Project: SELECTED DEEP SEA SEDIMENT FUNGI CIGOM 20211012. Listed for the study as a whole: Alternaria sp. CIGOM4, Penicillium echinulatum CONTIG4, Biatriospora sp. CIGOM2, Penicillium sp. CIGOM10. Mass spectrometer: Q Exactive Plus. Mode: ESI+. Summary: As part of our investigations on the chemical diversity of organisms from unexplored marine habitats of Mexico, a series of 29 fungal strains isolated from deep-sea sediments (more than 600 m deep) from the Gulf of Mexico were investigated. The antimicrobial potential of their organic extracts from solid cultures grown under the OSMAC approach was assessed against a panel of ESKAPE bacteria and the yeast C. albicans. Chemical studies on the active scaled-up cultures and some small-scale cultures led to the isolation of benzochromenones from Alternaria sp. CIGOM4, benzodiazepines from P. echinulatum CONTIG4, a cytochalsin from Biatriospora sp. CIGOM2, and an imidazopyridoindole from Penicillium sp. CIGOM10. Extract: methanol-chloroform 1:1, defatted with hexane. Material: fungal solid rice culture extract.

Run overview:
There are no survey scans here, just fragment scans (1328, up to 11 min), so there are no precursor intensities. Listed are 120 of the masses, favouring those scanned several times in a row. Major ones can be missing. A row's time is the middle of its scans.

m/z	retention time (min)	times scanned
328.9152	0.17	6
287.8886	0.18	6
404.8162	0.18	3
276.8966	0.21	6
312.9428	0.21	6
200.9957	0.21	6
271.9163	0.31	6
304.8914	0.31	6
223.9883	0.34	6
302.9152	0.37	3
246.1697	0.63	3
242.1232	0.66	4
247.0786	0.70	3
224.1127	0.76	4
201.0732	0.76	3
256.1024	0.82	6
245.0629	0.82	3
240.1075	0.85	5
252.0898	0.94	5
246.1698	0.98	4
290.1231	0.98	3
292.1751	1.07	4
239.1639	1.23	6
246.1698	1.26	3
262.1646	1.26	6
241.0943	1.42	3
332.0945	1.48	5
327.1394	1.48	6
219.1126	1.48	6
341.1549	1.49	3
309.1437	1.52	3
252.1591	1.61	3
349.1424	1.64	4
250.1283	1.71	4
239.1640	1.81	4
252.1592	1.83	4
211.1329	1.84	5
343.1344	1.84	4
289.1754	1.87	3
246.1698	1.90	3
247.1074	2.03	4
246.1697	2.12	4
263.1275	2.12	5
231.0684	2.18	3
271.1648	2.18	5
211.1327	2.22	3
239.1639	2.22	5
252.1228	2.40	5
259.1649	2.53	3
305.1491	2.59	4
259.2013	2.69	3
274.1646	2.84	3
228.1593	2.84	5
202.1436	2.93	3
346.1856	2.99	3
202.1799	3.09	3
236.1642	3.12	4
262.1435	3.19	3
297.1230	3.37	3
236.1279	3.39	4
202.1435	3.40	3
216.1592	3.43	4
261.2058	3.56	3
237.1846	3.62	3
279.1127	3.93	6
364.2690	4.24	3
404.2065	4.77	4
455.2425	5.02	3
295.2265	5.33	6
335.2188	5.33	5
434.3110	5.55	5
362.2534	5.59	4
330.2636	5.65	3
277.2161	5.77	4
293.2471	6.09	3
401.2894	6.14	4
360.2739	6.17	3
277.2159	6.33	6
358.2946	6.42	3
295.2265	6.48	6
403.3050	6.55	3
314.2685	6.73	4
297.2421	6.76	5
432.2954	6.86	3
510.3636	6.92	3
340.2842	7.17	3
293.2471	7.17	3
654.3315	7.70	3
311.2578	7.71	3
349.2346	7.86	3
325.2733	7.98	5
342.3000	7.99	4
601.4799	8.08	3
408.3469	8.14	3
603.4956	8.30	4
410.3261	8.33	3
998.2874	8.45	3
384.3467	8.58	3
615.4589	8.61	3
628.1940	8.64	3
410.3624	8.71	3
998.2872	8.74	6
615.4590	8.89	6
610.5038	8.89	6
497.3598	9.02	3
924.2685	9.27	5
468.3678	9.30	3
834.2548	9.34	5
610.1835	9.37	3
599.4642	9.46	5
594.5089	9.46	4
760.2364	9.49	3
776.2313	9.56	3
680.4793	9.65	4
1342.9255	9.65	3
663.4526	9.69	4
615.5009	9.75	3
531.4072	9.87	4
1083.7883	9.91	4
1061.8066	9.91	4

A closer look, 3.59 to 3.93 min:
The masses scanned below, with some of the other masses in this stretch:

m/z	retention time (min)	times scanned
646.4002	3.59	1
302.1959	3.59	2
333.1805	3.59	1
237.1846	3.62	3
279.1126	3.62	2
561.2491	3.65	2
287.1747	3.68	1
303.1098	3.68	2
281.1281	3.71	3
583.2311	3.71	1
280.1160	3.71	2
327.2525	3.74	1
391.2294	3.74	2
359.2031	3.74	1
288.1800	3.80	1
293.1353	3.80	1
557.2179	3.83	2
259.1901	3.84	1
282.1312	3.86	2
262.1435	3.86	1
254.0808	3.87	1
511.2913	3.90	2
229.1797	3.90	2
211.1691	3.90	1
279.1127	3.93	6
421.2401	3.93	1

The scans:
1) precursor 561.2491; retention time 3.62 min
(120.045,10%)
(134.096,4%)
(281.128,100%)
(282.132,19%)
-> Likely cyclopeptine, CN1C(=O)c2ccccc2NC(=O)C1Cc1ccccc1 (C17H16N2O2, [2M+H]+). Estimated probability 0.79. Likely class: Benzodiazepines. Another ion of the same compound would help confirm this.
Peak formulas, by exact mass:
120.045 = C7H6NO+
134.096 = C9H12N+
281.128 = C17H17N2O2+

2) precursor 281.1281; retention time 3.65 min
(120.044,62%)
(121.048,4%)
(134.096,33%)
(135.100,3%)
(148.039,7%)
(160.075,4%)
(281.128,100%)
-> [M+H]+, C17H16N2O2, CN1C(=O)c2ccccc2N=C(O)C1Cc1ccccc1, cyclopeptine [level 2]. Compound class: Benzodiazepines.
Peak formulas, by exact mass:
120.044 = C7H6NO+
134.096 = C9H12N+
148.039 = C8H6NO2+
160.075 = C10H10NO+
281.128 = precursor

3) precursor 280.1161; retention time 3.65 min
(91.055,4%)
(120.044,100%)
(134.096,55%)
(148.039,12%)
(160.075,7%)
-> [M+H]+ of C17H14N2O2; a weak lead is 3-benzylidene-4-methyl-1H-1,4-benzodiazepine-2,5-dione, CN1C(=O)c2ccccc2NC(=O)C1=Cc1ccccc1 or something close to it. Estimated probability 0.56. Likely class: Benzodiazepines. What was isolated is the M+1 isotope of that ion.

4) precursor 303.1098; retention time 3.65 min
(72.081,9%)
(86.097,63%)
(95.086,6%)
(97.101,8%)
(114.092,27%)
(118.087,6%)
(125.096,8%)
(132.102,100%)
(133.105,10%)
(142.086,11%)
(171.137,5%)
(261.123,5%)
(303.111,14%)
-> Appears at about the same time as scan 1, and together they fit one molecule, C17H16N2O2, as [2M+H]+ there and [M+Na]+ here. The ion is then C17H16N2NaO2+.

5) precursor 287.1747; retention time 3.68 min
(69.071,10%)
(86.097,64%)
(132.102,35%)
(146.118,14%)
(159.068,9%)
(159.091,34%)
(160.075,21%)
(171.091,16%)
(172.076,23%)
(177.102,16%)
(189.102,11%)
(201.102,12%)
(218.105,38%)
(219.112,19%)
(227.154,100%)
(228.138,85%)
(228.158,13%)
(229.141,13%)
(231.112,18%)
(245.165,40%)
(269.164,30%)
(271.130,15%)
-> Ion formula probably C17H23N2O2+. Estimated probability 0.78.
Peak formulas, by exact mass:
69.071 = C5H9+
86.097 = C5H12N+
132.102 = C6H14NO2+
146.118 = C7H16NO2+
159.091 = C10H11N2+
160.075 = C10H10NO+
171.091 = C11H11N2+
172.076 = C11H10NO+
177.102 = C10H13N2O+
189.102 = C11H13N2O+ loss of C6H10O
201.102 = C12H13N2O+ loss of C5H10O
218.105 = C12H14N2O2+•
227.154 = C15H19N2+ loss of C2H4O2
228.138 = C15H18NO+ loss of C2H5NO
231.112 = C13H15N2O2+ loss of C4H8
245.165 = C15H21N2O+ loss of C2H2O

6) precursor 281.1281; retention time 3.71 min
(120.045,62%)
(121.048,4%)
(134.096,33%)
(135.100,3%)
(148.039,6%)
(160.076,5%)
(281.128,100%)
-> Level 2: cyclopeptine | C17H16N2O2 | [M+H]+ | CN1C(=O)c2ccccc2N=C(O)C1Cc1ccccc1 No standard was run, so an isomer is possible. Belongs to Organoheterocyclic compounds / Benzodiazepines.
Peak formulas, by exact mass:
120.045 = C7H6NO+
134.096 = C9H12N+
148.039 = C8H6NO2+
160.076 = C10H10NO+
281.128 = precursor

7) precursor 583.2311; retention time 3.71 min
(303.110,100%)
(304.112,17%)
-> Elutes with scan 1, and the two masses fit one molecule, C17H16N2O2, as [2M+H]+ there and [2M+Na]+ here. Likely cyclopeptine, CN1C(=O)c2ccccc2NC(=O)C1Cc1ccccc1 (C17H16N2O2, [2M+Na]+). Estimated probability 0.80. Likely class: Benzodiazepines. Another ion of the same compound would help confirm this.
Peak formulas, by exact mass:
303.110 = C14H15N4O4+

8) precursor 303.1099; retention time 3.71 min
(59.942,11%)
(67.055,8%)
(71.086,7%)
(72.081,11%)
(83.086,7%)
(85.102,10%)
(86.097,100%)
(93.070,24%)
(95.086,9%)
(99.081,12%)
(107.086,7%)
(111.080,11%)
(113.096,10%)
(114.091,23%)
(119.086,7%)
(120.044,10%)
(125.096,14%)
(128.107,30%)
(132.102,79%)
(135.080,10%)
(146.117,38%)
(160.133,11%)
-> Appears at about the same time as scan 1, and the two masses fit one molecule, C17H16N2O2, as [2M+H]+ there and [M+Na]+ here. That would make the ion C17H16N2NaO2+.

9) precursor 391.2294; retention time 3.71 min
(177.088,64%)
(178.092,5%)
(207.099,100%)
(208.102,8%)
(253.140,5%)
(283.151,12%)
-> [M+H]+, C15H30N6O6, COCN(COC)c1nc(N(COC)COC)nc(N(COC)COC)n1, Hexa(methoxymethyl)melamine [level 2]. Compound class: Organic nitrogen compounds / Organonitrogen compounds.
Peak formulas, by exact mass:
253.140 = C9H21N2O6+

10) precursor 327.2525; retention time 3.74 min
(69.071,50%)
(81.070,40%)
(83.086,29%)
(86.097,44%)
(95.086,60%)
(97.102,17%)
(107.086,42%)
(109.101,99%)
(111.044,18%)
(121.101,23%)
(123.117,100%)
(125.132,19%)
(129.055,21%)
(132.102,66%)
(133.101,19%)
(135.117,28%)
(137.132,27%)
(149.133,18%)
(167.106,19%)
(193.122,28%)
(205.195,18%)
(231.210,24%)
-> Fragments with one fitting formula: 149.133 C11H17+, 129.055 C6H9O3+, 125.132 C9H17+, 123.117 C9H15+, 111.044 C6H7O2+, 109.101 C8H13+, 107.086 C8H11+, 97.102 C7H13+, 95.086 C7H11+, 86.097 C5H12N+, 83.086 C6H11+, 81.070 C6H9+.

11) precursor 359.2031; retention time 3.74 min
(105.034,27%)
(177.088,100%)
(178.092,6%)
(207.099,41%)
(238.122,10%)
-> The ion is C14H27N6O5+. Estimated probability 0.97. Likely class: Organonitrogen compounds.
Peak formulas, by exact mass:
105.034 = C7H5O+
207.099 = C7H15N2O5+

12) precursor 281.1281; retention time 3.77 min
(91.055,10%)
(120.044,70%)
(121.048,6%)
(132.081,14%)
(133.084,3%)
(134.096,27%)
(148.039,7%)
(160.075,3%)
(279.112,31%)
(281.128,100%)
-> Likely cyclopeptine, CN1C(=O)c2ccccc2NC(=O)C1Cc1ccccc1 (C17H16N2O2, [M+H]+). Estimated probability 0.84. Likely class: Benzodiazepines.
Peak formulas, by exact mass:
91.055 = C7H7+ benzyl/tropylium
120.044 = C7H6NO+
132.081 = C9H10N+
134.096 = C9H12N+
148.039 = C8H6NO2+
160.075 = C10H10NO+
281.128 = precursor
Chance of each structure for C17H16N2O2 [M+H]+:
0.84 cyclopeptine, CN1C(=O)c2ccccc2NC(=O)C1Cc1ccccc1
0.16 none of these

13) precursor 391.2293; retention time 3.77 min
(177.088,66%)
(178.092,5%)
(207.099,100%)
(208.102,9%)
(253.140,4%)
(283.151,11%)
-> Hexa(methoxymethyl)melamine, C15H30N6O6, [M+H]+, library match (level 2). SMILES COCN(COC)c1nc(N(COC)COC)nc(N(COC)COC)n1 A positional isomer or stereoisomer could give the same spectrum. Belongs to Organic nitrogen compounds > Organonitrogen compounds.
Peak formulas, by exact mass:
253.140 = C9H21N2O6+

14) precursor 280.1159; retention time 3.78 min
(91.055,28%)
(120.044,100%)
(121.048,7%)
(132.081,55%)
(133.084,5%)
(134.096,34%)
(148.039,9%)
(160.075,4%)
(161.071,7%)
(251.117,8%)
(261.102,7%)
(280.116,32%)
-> [M+H]+ of C17H14N2O2; best candidate, uncertain: 3-benzylidene-4-methyl-1H-1,4-benzodiazepine-2,5-dione, CN1C(=O)c2ccccc2NC(=O)C1=Cc1ccccc1. Estimated probability 0.51. Likely class: Benzodiazepines. What was isolated is the M+1 isotope of that ion.

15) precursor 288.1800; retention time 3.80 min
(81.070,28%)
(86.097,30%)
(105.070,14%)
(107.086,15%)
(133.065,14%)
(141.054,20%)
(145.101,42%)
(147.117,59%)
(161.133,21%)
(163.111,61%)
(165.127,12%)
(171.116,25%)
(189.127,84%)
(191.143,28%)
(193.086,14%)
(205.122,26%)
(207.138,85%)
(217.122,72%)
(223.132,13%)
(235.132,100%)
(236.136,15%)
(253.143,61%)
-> The ion is C14H26NO5+. Estimated probability 0.99.
Peak formulas, by exact mass:
81.070 = C6H9+
105.070 = C8H9+
107.086 = C8H11+
133.065 = C9H9O+
141.054 = C7H9O3+
145.101 = C11H13+
147.117 = C11H15+
161.133 = C12H17+
163.111 = C11H15O+
165.127 = C11H17O+
171.116 = C13H15+
189.127 = C13H17O+
191.143 = C13H19O+
193.086 = C11H13O3+
205.122 = C13H17O2+
207.138 = C13H19O2+
217.122 = C14H17O2+
235.132 = C14H19O3+ loss of 2 H2O + NH3

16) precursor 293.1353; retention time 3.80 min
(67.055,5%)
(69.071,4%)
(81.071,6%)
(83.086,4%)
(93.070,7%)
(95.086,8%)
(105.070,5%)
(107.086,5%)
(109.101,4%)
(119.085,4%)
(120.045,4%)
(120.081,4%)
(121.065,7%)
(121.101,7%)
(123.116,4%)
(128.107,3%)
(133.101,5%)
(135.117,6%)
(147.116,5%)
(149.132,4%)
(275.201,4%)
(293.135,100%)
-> Fragments with one fitting formula: 133.101 C10H13+, 128.107 C7H14NO+, 121.065 C8H9O+, 120.081 C8H10N+, 109.101 C8H13+, 107.086 C8H11+, 105.070 C8H9+, 95.086 C7H11+, 93.070 C7H9+, 83.086 C6H11+.

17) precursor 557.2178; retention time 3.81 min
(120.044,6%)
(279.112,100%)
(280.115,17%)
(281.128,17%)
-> [2M+H]+ of C17H14N2O2; a weak lead is 3-benzylidene-4-methyl-1H-1,4-benzodiazepine-2,5-dione, CN1C(=O)c2ccccc2NC(=O)C1=Cc1ccccc1 or something close to it. Another ion of the same compound would help confirm this. Estimated probability 0.54.
Peak formulas, by exact mass:
120.044 = C7H6NO+
279.112 = C17H15N2O2+

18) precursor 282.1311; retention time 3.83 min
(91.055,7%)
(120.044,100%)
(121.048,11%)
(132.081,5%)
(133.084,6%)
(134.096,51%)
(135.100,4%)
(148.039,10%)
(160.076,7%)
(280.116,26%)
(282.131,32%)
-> [M+H]+ of C17H16N2O2; best candidate, uncertain: cyclopeptine, CN1C(=O)c2ccccc2NC(=O)C1Cc1ccccc1. What was isolated is the M+1 isotope of that ion. Estimated probability 0.60.

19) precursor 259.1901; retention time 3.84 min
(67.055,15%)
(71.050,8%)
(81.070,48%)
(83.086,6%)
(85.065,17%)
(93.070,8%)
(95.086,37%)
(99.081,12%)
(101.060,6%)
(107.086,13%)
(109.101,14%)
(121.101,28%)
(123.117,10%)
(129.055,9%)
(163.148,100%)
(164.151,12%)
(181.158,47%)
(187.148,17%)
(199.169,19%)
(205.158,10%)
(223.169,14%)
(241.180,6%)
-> Ion C14H27O4+, likely [M+H]+ of C14H26O4; structure open. Estimated probability 0.89.
Peak formulas, by exact mass:
67.055 = C5H7+
71.050 = C4H7O+
81.070 = C6H9+
83.086 = C6H11+
85.065 = C5H9O+
93.070 = C7H9+
95.086 = C7H11+
99.081 = C6H11O+
101.060 = C5H9O2+
107.086 = C8H11+
109.101 = C8H13+
123.117 = C9H15+
129.055 = C6H9O3+
163.148 = C12H19+
181.158 = C12H21O+ loss of C2H6O3
187.148 = C14H19+
199.169 = C12H23O2+ loss of C2H4O2
205.158 = C14H21O+ loss of 3 H2O
223.169 = C14H23O2+ loss of 2 H2O
241.180 = C14H25O3+ loss of H2O

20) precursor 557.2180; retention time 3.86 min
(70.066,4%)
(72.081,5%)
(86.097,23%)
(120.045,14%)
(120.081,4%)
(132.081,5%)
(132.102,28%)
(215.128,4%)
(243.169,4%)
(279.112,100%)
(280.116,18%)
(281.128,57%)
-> [2M+H]+ of C17H14N2O2; a weak lead is 3-benzylidene-4-methyl-1H-1,4-benzodiazepine-2,5-dione, CN1C(=O)c2ccccc2NC(=O)C1=Cc1ccccc1 or something close to it. Another ion of the same compound would help confirm this. Estimated probability 0.54.
Peak formulas, by exact mass:
70.066 = C4H8N+
72.081 = C4H10N+
86.097 = C5H12N+
120.045 = C7H6NO+
120.081 = C8H10N+
132.081 = C9H10N+
132.102 = C6H14NO2+
279.112 = C17H15N2O2+
281.128 = C17H17N2O2+

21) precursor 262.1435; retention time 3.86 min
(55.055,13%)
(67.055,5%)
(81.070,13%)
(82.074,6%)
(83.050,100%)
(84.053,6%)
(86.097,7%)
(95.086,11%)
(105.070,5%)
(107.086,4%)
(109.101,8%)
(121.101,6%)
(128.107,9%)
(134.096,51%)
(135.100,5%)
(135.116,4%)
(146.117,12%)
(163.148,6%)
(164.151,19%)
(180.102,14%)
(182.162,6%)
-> Ion C15H20NO3+, likely [M+H]+ of C15H19NO3; structure open. Estimated probability 0.96.
Peak formulas, by exact mass:
55.055 = C4H7+
67.055 = C5H7+
81.070 = C6H9+
83.050 = C5H7O+
86.097 = C5H12N+
95.086 = C7H11+
105.070 = C8H9+
107.086 = C8H11+
109.101 = C8H13+
128.107 = C7H14NO+
134.096 = C9H12N+
146.117 = C7H16NO2+
163.148 = C12H19+ loss of C3HNO3
180.102 = C10H14NO2+ loss of C5H6O
Chance of each structure for C15H19NO3 [M+H]+:
0.06 CC(C)=CC(=O)N(C)C(Cc1ccccc1)C(=O)O (in silico)
0.04 CC=C(C)C(=O)N(C)C(Cc1ccccc1)C(=O)O (in silico)
0.90 none of these

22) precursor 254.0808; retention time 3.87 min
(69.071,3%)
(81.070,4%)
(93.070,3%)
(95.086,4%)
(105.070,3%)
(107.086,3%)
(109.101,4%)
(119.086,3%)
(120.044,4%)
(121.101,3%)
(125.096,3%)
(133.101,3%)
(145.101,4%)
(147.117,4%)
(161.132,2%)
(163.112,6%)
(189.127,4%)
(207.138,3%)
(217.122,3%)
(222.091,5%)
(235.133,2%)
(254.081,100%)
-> Fragments with one fitting formula: 119.086 C9H11+, 107.086 C8H11+, 105.070 C8H9+, 95.086 C7H11+, 93.070 C7H9+, 81.070 C6H9+.

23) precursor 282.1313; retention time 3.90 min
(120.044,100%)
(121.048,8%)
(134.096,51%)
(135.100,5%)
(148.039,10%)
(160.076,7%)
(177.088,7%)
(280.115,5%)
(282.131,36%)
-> Likely cyclopeptine, CN1C(=O)c2ccccc2NC(=O)C1Cc1ccccc1 (C17H16N2O2, [M+H]+). Estimated probability 0.74. Likely class: Benzodiazepines. What was isolated is the M+1 isotope of that ion.

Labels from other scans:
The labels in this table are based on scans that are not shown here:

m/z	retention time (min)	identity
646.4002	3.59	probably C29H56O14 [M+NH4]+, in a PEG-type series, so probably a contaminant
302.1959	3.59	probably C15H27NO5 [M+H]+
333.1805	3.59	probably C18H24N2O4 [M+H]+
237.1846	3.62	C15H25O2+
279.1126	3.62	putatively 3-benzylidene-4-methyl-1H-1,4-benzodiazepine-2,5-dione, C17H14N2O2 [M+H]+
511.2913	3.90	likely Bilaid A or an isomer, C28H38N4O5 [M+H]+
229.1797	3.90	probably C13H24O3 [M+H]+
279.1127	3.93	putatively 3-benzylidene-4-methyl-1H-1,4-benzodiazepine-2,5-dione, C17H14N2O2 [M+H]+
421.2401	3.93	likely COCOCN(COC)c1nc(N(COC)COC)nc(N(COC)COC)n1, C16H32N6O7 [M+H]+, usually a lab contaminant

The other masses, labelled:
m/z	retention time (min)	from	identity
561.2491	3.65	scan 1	likely cyclopeptine, C17H16N2O2 [2M+H]+
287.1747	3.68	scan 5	tentatively C17H23N2O2+
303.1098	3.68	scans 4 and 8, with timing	probably [M+Na]+ of the molecule that gives 561.2491 (likely cyclopeptine)
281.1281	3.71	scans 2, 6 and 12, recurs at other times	putatively cyclopeptine, C17H16N2O2 [M+H]+ (perhaps background, or a peak's tail)
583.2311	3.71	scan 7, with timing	probably [2M+Na]+ of the molecule that gives 561.2491 (likely cyclopeptine)
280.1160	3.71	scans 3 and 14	perhaps an isotope peak of C17H15N2O2+
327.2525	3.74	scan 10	unknown
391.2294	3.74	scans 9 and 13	putatively Hexa(methoxymethyl)melamine, C15H30N6O6 [M+H]+, usually a lab contaminant
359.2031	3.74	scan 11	C14H27N6O5+
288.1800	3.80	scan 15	C14H26NO5+
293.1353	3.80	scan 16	unknown
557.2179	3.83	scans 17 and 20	tentatively 3-benzylidene-4-methyl-1H-1,4-benzodiazepine-2,5-dione or an isomer, C17H14N2O2 [2M+H]+
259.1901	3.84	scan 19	probably C14H26O4 [M+H]+
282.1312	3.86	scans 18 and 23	perhaps an isotope peak of C17H17N2O2+
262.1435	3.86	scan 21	probably C15H19NO3 [M+H]+
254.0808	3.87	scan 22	unknown
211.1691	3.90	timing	probably [M+H-H2O]+ of the molecule that gives 229.1797 (C13H24O3)

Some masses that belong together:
- At 3.65 min, 3 masses probably come from one molecule, likely cyclopeptine (C17H16N2O2): 561.2491 [2M+H]+, 303.1098 [M+Na]+ and 583.2311 [2M+Na]+.
- At 3.90 min, 2 masses probably come from one molecule, C13H24O3: 229.1797 [M+H]+ and 211.1691 [M+H-H2O]+.